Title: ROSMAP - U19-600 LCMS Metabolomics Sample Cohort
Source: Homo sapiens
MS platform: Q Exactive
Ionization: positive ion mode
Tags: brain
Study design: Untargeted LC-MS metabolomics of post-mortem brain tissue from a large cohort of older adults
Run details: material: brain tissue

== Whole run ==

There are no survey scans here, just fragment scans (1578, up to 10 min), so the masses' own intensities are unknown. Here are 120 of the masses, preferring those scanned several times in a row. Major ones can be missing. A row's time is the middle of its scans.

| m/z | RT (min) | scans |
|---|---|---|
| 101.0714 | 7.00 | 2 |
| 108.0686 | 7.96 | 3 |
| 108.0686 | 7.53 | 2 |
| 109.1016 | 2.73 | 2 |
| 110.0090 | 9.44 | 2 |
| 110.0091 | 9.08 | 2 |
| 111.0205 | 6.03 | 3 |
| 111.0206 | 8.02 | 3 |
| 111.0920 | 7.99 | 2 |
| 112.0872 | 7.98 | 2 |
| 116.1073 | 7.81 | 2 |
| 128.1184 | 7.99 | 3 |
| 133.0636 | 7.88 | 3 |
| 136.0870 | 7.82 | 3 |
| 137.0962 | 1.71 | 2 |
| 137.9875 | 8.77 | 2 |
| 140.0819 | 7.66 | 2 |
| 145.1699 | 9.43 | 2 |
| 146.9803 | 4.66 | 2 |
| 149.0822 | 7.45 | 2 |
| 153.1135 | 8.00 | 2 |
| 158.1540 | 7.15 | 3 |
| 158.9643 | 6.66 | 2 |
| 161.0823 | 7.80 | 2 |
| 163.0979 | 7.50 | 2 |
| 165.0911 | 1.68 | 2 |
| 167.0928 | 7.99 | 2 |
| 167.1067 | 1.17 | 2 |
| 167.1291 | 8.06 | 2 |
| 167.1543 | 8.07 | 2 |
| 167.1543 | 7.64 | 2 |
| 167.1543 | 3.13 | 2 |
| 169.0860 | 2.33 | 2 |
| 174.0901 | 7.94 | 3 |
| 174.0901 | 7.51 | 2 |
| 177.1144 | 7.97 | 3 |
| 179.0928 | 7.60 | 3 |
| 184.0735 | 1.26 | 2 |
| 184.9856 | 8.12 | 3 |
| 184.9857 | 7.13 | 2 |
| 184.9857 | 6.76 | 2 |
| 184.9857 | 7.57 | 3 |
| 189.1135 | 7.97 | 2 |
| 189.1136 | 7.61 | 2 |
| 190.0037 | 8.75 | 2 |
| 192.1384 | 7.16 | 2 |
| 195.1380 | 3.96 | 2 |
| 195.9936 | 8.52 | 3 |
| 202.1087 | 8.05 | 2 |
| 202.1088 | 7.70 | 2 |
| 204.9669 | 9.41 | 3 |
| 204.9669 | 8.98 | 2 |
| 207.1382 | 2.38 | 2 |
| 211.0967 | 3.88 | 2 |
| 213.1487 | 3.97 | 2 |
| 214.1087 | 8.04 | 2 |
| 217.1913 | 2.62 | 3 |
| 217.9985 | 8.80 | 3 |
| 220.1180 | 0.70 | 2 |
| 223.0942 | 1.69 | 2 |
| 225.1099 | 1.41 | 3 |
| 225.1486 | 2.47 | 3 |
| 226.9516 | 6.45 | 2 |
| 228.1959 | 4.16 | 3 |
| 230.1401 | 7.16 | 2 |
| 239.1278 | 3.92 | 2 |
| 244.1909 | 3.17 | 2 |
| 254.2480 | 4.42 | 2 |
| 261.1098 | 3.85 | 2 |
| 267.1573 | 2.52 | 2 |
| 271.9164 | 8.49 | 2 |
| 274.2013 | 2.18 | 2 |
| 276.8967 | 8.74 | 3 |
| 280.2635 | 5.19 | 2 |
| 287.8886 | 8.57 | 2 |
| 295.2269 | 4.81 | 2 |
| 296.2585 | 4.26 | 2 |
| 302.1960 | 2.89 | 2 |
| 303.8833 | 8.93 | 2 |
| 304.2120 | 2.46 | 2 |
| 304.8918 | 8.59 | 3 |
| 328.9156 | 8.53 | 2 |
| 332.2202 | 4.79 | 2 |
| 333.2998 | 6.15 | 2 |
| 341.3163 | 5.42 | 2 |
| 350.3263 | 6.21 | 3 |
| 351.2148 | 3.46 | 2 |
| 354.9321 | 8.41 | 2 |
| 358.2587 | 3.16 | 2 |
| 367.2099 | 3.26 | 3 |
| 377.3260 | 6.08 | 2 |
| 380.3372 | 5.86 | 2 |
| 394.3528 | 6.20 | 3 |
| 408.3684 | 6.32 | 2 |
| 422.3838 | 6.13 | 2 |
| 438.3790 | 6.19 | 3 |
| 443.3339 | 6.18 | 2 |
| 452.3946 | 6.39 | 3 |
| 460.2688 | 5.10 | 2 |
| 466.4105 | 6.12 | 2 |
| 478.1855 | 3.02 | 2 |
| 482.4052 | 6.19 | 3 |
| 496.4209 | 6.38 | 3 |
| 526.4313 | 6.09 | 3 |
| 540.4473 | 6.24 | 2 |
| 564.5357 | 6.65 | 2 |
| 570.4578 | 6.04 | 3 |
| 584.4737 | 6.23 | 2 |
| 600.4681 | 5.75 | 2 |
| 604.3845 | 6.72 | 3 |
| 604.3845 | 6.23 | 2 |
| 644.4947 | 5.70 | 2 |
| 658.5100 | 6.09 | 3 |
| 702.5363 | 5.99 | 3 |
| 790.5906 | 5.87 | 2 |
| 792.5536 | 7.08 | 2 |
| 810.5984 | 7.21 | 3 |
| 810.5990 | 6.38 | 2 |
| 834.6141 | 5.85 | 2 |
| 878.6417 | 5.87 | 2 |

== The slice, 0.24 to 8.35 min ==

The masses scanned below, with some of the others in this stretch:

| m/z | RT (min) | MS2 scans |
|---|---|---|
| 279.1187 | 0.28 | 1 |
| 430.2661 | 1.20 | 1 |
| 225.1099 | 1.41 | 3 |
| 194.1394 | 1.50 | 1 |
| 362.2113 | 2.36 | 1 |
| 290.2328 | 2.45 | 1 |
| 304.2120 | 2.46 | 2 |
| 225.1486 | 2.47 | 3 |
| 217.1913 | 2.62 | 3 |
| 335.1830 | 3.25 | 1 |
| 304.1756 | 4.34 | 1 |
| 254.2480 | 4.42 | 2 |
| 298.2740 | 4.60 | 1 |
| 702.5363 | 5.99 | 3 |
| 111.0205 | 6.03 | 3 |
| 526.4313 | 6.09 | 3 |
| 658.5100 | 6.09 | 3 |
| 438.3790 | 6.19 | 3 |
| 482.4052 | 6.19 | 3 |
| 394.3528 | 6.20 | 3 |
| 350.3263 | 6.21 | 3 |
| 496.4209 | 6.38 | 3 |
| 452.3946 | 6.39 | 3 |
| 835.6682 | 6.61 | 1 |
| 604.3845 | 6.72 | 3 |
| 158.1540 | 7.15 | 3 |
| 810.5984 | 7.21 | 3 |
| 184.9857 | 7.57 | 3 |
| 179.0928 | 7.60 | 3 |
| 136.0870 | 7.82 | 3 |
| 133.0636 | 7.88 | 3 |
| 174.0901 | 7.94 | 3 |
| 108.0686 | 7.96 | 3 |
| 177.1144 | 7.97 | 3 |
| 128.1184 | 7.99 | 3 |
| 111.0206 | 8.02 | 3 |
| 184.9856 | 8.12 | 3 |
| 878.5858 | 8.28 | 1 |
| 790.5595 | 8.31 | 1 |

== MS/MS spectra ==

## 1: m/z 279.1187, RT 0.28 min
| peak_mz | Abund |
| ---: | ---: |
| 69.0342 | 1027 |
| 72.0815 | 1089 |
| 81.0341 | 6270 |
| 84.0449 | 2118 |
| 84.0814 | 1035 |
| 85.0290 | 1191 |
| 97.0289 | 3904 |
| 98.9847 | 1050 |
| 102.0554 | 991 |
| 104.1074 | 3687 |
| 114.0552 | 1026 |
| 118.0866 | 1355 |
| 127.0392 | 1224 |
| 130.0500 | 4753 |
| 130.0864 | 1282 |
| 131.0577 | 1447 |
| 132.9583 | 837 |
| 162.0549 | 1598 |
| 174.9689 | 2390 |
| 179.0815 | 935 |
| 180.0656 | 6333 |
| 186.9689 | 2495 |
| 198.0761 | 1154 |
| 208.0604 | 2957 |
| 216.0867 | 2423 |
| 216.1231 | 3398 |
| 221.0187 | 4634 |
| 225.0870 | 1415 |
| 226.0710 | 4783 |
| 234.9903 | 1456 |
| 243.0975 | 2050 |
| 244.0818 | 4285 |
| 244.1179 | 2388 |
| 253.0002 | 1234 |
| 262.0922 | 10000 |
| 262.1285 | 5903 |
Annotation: C10H19N2O7+; most likely C10H18N2O7 as [M+H]+. No structure assigned.
Peak assignments:
- 262.0922: C10H16NO7+
- 244.0818: C10H14NO6+
- 243.0975: C10H15N2O5+
- 226.0710: C10H12NO5+
- 225.0870: C10H13N2O4+
- 216.0867: C9H14NO5+
- 208.0604: C10H10NO4+
- 198.0761: C9H12NO4+
- 180.0656: C9H10NO3+
- 179.0815: C9H11N2O2+
- 162.0549: C9H8NO2+
- 130.0864: C6H12NO2+
- 130.0500: C5H8NO3+
- 127.0392: C6H7O3+
- 118.0866: C5H12NO2+
- 114.0552: C5H8NO2+
- 104.1074: C5H14NO+
- 102.0554: C4H8NO2+
- 97.0289: C5H5O2+
- 85.0290: C4H5O2+
- 84.0814: C5H10N+
- 84.0449: C4H6NO+
- 81.0341: C5H5O+
- 72.0815: C4H10N+
- 69.0342: C4H5O+

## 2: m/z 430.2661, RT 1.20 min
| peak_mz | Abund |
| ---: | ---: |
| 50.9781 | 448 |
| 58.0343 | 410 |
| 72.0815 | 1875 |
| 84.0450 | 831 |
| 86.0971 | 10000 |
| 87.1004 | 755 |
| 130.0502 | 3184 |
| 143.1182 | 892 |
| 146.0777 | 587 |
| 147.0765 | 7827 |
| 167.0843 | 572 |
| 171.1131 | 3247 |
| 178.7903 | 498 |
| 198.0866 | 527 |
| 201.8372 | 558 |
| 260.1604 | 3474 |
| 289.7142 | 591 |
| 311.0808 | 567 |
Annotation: C19H36N5O6+; most likely C19H35N5O6 as [M+H]+. No structure assigned. Class: Polypeptides.
Possible structures for C19H35N5O6 [M+H]+ (probability):
- CC(C)CC(NC(=O)C(NC(=O)C(C)N)C(C)C)C(=O)NC(CCC(N)=O)C(=O)O (in silico), p=0.09
- CCC(C)C(NC(=O)C(NC(=O)C(C)N)C(C)C)C(=O)NC(CCC(N)=O)C(=O)O (in silico), p=0.03
- other, p=0.88
Peak assignments:
- 260.1604: C11H22N3O4+
- 171.1131: C8H15N2O2+
- 147.0765: C5H11N2O3+
- 143.1182: C7H15N2O+
- 130.0502: C5H8NO3+
- 86.0971: C5H12N+
- 84.0450: C4H6NO+
- 72.0815: C4H10N+

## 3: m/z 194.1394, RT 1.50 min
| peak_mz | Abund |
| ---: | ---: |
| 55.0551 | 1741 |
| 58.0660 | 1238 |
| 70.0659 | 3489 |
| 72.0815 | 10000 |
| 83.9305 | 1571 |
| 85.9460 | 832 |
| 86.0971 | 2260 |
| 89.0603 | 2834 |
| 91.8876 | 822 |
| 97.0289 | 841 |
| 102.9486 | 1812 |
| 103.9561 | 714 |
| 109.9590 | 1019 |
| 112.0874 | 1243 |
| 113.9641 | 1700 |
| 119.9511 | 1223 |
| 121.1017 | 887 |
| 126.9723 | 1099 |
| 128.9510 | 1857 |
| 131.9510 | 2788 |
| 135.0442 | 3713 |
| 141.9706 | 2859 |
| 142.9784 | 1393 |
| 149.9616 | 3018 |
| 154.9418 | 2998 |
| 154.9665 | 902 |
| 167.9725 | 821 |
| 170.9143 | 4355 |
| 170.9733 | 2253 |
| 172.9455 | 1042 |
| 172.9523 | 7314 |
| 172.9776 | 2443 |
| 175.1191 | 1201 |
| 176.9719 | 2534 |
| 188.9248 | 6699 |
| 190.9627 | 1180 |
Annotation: Low-mass fragments fit 112.0874 C5H10N3+, 89.0603 C4H9O2+, 86.0971 C5H12N+. No formula scored well. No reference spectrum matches.

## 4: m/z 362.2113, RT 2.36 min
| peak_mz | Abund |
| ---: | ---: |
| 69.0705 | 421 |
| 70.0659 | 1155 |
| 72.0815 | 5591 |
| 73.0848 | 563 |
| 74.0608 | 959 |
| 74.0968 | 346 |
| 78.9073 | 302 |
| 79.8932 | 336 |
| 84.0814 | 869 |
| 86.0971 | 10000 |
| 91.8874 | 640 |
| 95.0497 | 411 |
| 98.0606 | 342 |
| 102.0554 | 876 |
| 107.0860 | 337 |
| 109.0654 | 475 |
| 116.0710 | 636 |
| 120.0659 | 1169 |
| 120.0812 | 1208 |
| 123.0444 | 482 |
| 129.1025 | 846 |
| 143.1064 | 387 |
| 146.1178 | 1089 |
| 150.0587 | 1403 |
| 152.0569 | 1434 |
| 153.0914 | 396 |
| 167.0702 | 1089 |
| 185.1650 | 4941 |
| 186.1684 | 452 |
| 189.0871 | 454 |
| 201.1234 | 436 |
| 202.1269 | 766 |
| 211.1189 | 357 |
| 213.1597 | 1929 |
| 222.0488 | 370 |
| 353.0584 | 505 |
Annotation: C16H32N3O4S+; most likely C16H31N3O4S as [M+H]+. No structure assigned.
Possible structures for C16H31N3O4S [M+H]+ (probability):
- Ile-Val-Met, CCC(C)C(N)C(=O)NC(C(=O)NC(CCSC)C(=O)O)C(C)C, p=0.19
- Leu-Val-Met, CSCCC(NC(=O)C(NC(=O)C(N)CC(C)C)C(C)C)C(=O)O, p=0.05
- Val-Ile-Met, CCC(C)C(NC(=O)C(N)C(C)C)C(=O)NC(CCSC)C(=O)O, p=0.04
- other, p=0.72
Peak assignments:
- 213.1597: C11H21N2O2+
- 202.1269: C10H20NOS+
- 201.1234: C9H17N2O3+
- 189.0871: C7H13N2O4+
- 185.1650: C10H21N2O+
- 167.0702: C9H11O3+
- 150.0587: C5H12NO2S+
- 146.1178: C7H16NO2+
- 129.1025: C6H13N2O+
- 123.0444: C7H7O2+
- 120.0812: C8H10N+
- 120.0659: C4H10NO3+
- 116.0710: C5H10NO2+
- 109.0654: C7H9O+
- 102.0554: C4H8NO2+
- 95.0497: C6H7O+
- 86.0971: C5H12N+
- 84.0814: C5H10N+
- 74.0608: C3H8NO+
- 72.0815: C4H10N+
- 70.0659: C4H8N+
- 69.0705: C5H9+

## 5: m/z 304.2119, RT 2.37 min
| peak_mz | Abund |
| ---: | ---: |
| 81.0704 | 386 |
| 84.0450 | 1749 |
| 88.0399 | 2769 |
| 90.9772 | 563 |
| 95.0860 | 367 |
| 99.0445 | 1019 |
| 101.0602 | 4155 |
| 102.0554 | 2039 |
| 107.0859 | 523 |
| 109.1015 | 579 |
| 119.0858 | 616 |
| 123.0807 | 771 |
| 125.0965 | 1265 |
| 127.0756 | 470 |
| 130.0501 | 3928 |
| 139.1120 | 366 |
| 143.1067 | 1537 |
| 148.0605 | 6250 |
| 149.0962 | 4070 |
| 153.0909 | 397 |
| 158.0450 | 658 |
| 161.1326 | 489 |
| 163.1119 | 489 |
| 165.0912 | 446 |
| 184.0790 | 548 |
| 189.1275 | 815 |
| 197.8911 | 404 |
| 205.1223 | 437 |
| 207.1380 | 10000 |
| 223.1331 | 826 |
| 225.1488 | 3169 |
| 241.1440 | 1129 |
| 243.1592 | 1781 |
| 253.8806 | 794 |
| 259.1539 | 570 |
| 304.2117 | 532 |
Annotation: Best ion formula, uncertain: C15H30NO5+.
Peak assignments:
- 304.2117: precursor
- 259.1539: C13H23O5+
- 243.1592: C13H23O4+
- 241.1440: C13H21O4+
- 225.1488: C13H21O3+
- 223.1331: C13H19O3+
- 207.1380: C13H19O2+
- 205.1223: C13H17O2+
- 189.1275: C13H17O+
- 165.0912: C10H13O2+
- 163.1119: C11H15O+
- 161.1326: C12H17+
- 158.0450: C6H8NO4+
- 149.0962: C10H13O+
- 148.0605: C5H10NO4+
- 143.1067: C8H15O2+
- 130.0501: C5H8NO3+
- 127.0756: C7H11O2+
- 125.0965: C8H13O+
- 123.0807: C8H11O+
- 119.0858: C9H11+
- 109.1015: C8H13+
- 107.0859: C8H11+
- 102.0554: C4H8NO2+
- 101.0602: C5H9O2+
- 99.0445: C5H7O2+
- 88.0399: C3H6NO2+
- 84.0450: C4H6NO+

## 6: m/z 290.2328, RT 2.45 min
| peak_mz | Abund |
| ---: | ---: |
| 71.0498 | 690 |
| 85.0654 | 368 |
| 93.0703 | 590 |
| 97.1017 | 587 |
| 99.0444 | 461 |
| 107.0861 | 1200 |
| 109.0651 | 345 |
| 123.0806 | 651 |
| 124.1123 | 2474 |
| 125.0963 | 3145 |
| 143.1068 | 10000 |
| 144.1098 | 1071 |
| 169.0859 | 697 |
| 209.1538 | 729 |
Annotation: The ion is C15H32NO4+.
Peak assignments:
- 209.1538: C13H21O2+
- 143.1068: C8H15O2+
- 125.0963: C8H13O+
- 123.0806: C8H11O+
- 107.0861: C8H11+
- 99.0444: C5H7O2+
- 97.1017: C7H13+
- 93.0703: C7H9+
- 71.0498: C4H7O+

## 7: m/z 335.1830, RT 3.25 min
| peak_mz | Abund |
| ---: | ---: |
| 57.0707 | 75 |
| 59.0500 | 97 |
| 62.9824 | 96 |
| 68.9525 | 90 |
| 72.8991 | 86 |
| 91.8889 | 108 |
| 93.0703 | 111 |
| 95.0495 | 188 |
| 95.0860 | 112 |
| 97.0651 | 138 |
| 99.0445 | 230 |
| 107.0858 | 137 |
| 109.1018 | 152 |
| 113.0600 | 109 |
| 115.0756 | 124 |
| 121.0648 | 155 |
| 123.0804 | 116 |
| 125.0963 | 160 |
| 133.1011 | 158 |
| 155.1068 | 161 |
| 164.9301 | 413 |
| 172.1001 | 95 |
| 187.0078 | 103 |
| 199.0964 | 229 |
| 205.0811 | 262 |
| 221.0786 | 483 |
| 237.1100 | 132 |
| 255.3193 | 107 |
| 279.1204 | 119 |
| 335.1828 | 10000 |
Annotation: The ion is C17H28NaO5+. Another ion of the same compound would help confirm this.
Peak assignments:
- 335.1828: precursor
- 279.1204: C13H20NaO5+
- 237.1100: C11H18NaO4+
- 221.0786: C10H14NaO4+
- 199.0964: C10H15O4+
- 155.1068: C9H15O2+
- 133.1011: C10H13+
- 125.0963: C8H13O+
- 123.0804: C8H11O+
- 121.0648: C8H9O+
- 115.0756: C6H11O2+
- 113.0600: C6H9O2+
- 109.1018: C8H13+
- 107.0858: C8H11+
- 99.0445: C5H7O2+
- 97.0651: C6H9O+
- 95.0860: C7H11+
- 95.0495: C6H7O+
- 93.0703: C7H9+
- 59.0500: C3H7O+
- 57.0707: C4H9+

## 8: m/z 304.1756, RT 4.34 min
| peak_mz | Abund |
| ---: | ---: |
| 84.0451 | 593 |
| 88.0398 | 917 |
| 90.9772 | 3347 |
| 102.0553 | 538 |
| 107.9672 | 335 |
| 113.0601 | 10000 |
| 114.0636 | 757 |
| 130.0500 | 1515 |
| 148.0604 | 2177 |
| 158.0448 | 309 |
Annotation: The ion is C14H26NO6+.
Peak assignments:
- 113.0601: C6H9O2+

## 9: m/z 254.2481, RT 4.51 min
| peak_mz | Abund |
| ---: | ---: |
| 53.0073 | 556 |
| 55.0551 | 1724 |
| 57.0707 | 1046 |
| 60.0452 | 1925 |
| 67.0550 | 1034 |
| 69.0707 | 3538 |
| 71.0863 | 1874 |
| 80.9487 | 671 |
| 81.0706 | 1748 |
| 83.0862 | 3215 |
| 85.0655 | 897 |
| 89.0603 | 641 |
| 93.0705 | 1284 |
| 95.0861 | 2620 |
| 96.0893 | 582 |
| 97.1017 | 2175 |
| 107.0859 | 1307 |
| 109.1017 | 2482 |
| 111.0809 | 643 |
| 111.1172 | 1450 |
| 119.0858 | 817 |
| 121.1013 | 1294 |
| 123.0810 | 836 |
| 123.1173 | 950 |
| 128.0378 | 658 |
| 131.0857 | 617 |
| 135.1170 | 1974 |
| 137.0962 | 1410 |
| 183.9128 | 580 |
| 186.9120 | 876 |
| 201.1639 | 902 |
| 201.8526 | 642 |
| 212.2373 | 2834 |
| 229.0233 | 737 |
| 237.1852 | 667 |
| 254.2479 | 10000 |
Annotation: C16H32NO+; most likely C16H31NO as [M+H]+. No structure assigned.
Possible structures for C16H31NO [M+H]+ (probability):
- N-[(E)-tetradec-2-enyl]acetamide, CCCCCCCCCCCC=CCNC(C)=O, p=0.10
- other, p=0.90
Peak assignments:
- 254.2479: precursor
- 212.2373: C14H30N+
- 137.0962: C9H13O+
- 135.1170: C10H15+
- 123.1173: C9H15+
- 123.0810: C8H11O+
- 121.1013: C9H13+
- 119.0858: C9H11+
- 111.1172: C8H15+
- 111.0809: C7H11O+
- 109.1017: C8H13+
- 107.0859: C8H11+
- 97.1017: C7H13+
- 95.0861: C7H11+
- 93.0705: C7H9+
- 85.0655: C5H9O+
- 83.0862: C6H11+
- 81.0706: C6H9+
- 71.0863: C5H11+
- 69.0707: C5H9+
- 67.0550: C5H7+
- 60.0452: C2H6NO+
- 57.0707: C4H9+
- 55.0551: C4H7+

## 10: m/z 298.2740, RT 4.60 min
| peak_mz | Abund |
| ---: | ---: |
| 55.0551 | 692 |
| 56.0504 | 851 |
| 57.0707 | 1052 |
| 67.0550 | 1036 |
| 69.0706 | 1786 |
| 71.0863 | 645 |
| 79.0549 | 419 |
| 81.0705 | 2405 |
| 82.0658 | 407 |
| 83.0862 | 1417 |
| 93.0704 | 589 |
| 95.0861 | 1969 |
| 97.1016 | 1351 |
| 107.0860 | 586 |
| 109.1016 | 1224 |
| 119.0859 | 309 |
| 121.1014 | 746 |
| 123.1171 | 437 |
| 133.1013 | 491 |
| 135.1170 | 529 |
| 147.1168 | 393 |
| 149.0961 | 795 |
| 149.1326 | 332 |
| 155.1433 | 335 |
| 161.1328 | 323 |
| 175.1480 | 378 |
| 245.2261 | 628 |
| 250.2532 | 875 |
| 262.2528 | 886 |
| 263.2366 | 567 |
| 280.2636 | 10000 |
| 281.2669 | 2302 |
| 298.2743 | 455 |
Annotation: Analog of SPB 17:1;O2; mass difference +12.0000, +C. So [M+H]+ of C18H35NO2. The link is tentative.
Peak assignments:
- 298.2743: precursor
- 280.2636: C18H34NO+
- 262.2528: C18H32N+
- 250.2532: C17H32N+
- 161.1328: C12H17+
- 149.1326: C11H17+
- 147.1168: C11H15+
- 135.1170: C10H15+
- 133.1013: C10H13+
- 123.1171: C9H15+
- 121.1014: C9H13+
- 119.0859: C9H11+
- 109.1016: C8H13+
- 107.0860: C8H11+
- 97.1016: C7H13+
- 95.0861: C7H11+
- 93.0704: C7H9+
- 83.0862: C6H11+
- 82.0658: C5H8N+
- 81.0705: C6H9+
- 79.0549: C6H7+
- 71.0863: C5H11+
- 69.0706: C5H9+
- 67.0550: C5H7+
- 57.0707: C4H9+
- 56.0504: C3H6N+
- 55.0551: C4H7+

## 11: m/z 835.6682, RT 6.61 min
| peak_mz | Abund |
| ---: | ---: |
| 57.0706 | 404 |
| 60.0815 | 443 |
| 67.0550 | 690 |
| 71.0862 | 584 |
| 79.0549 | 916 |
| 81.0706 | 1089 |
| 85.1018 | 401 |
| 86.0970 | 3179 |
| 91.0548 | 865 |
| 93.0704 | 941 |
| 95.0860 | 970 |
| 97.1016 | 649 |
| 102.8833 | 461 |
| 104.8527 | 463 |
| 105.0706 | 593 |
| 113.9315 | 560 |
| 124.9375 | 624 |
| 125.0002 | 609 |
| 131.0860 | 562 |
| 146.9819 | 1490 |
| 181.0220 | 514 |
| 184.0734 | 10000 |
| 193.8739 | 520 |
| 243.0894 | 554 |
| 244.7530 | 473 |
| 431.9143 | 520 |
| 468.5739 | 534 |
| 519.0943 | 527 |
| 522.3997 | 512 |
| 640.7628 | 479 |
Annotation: Best ion formula, uncertain: C47H93N2NaO6P+. Another ion of the same compound would help confirm this.
Peak assignments:
- 146.9819: C2H5NaO4P+
- 131.0860: C10H11+
- 105.0706: C8H9+
- 97.1016: C7H13+
- 95.0860: C7H11+
- 93.0704: C7H9+
- 91.0548: C7H7+
- 86.0970: C5H12N+
- 85.1018: C6H13+
- 81.0706: C6H9+
- 79.0549: C6H7+
- 71.0862: C5H11+
- 67.0550: C5H7+
- 60.0815: C3H10N+
- 57.0706: C4H9+

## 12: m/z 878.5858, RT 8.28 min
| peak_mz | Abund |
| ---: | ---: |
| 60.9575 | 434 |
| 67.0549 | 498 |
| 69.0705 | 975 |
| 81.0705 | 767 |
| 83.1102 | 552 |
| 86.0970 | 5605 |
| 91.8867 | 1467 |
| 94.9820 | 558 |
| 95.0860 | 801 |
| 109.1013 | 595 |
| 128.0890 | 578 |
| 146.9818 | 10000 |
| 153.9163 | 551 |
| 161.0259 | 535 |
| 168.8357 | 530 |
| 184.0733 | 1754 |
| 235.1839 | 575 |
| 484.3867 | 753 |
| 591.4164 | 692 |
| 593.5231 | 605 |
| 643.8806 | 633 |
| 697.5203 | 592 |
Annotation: Best ion formula, uncertain: C47H86NNaO10P+. Another ion of the same compound would help confirm this.
Peak assignments:
- 591.4164: C33H61NaO5P+
- 146.9818: C2H5NaO4P+
- 109.1013: C8H13+
- 95.0860: C7H11+
- 86.0970: C5H12N+
- 81.0705: C6H9+
- 69.0705: C5H9+
- 67.0549: C5H7+

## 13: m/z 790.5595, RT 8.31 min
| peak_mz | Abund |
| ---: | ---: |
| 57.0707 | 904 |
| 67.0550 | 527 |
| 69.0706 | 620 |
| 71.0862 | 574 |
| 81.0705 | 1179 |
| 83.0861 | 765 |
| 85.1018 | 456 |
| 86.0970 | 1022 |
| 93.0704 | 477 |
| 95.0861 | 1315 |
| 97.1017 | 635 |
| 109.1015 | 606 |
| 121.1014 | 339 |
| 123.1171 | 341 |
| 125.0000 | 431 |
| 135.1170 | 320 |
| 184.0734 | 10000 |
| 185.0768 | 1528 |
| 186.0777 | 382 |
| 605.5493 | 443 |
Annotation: C42H81NO10P+; most likely C42H80NO10P as [M+H]+. No structure assigned. Class: Glycerophospholipids.
Peak assignments:
- 184.0734: C5H15NO4P+
- 125.0000: C2H6O4P+
- 109.1015: C8H13+
- 97.1017: C7H13+
- 95.0861: C7H11+
- 93.0704: C7H9+
- 86.0970: C5H12N+
- 85.1018: C6H13+
- 83.0861: C6H11+
- 81.0705: C6H9+
- 71.0862: C5H11+
- 69.0706: C5H9+
- 67.0550: C5H7+
- 57.0707: C4H9+

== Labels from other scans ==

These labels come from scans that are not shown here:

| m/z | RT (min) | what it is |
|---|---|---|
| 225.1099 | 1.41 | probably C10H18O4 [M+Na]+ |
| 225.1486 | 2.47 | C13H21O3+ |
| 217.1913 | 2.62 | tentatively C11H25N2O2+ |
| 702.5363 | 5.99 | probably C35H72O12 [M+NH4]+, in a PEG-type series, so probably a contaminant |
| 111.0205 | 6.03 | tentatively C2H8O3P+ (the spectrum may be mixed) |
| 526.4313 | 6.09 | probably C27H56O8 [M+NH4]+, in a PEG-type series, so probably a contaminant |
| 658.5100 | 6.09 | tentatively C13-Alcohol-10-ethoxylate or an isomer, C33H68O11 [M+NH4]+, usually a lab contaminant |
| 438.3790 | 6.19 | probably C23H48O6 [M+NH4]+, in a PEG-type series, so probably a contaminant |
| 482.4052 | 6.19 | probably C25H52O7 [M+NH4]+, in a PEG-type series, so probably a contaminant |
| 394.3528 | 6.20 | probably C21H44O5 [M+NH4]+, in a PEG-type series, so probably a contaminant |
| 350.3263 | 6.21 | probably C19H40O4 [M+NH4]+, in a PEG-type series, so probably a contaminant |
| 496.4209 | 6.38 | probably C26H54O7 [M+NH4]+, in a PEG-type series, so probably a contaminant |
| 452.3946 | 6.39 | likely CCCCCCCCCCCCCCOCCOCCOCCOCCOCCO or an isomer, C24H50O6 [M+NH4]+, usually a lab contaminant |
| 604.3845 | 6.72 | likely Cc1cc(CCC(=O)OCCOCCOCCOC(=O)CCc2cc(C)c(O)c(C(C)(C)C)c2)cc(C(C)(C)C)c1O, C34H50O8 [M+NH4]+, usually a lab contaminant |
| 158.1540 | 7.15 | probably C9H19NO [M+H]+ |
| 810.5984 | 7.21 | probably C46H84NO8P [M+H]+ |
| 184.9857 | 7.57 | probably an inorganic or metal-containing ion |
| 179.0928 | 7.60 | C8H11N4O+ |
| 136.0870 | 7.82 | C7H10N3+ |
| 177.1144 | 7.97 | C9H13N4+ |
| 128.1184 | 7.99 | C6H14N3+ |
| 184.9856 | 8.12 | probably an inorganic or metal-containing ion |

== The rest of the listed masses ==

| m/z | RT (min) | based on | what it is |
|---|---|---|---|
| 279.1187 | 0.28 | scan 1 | probably C10H18N2O7 [M+H]+ |
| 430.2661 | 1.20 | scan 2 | probably C19H35N5O6 [M+H]+ |
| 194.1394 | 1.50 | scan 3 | not assigned |
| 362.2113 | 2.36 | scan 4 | probably C16H31N3O4S [M+H]+ |
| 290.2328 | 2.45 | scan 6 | C15H32NO4+ |
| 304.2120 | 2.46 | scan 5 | tentatively C15H30NO5+ |
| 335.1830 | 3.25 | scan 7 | probably C17H28NaO5+ |
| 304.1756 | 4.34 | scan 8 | C14H26NO6+ |
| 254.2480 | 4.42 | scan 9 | probably C16H31NO [M+H]+ |
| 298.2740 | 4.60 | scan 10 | probably C18H35NO2 [M+H]+ |
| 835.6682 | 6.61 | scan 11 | tentatively C47H93N2NaO6P+ |
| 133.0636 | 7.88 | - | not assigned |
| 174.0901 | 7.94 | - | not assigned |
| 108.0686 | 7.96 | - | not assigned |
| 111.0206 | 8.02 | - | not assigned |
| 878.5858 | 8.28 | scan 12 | tentatively C47H86NNaO10P+ |
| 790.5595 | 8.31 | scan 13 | probably C42H80NO10P [M+H]+ |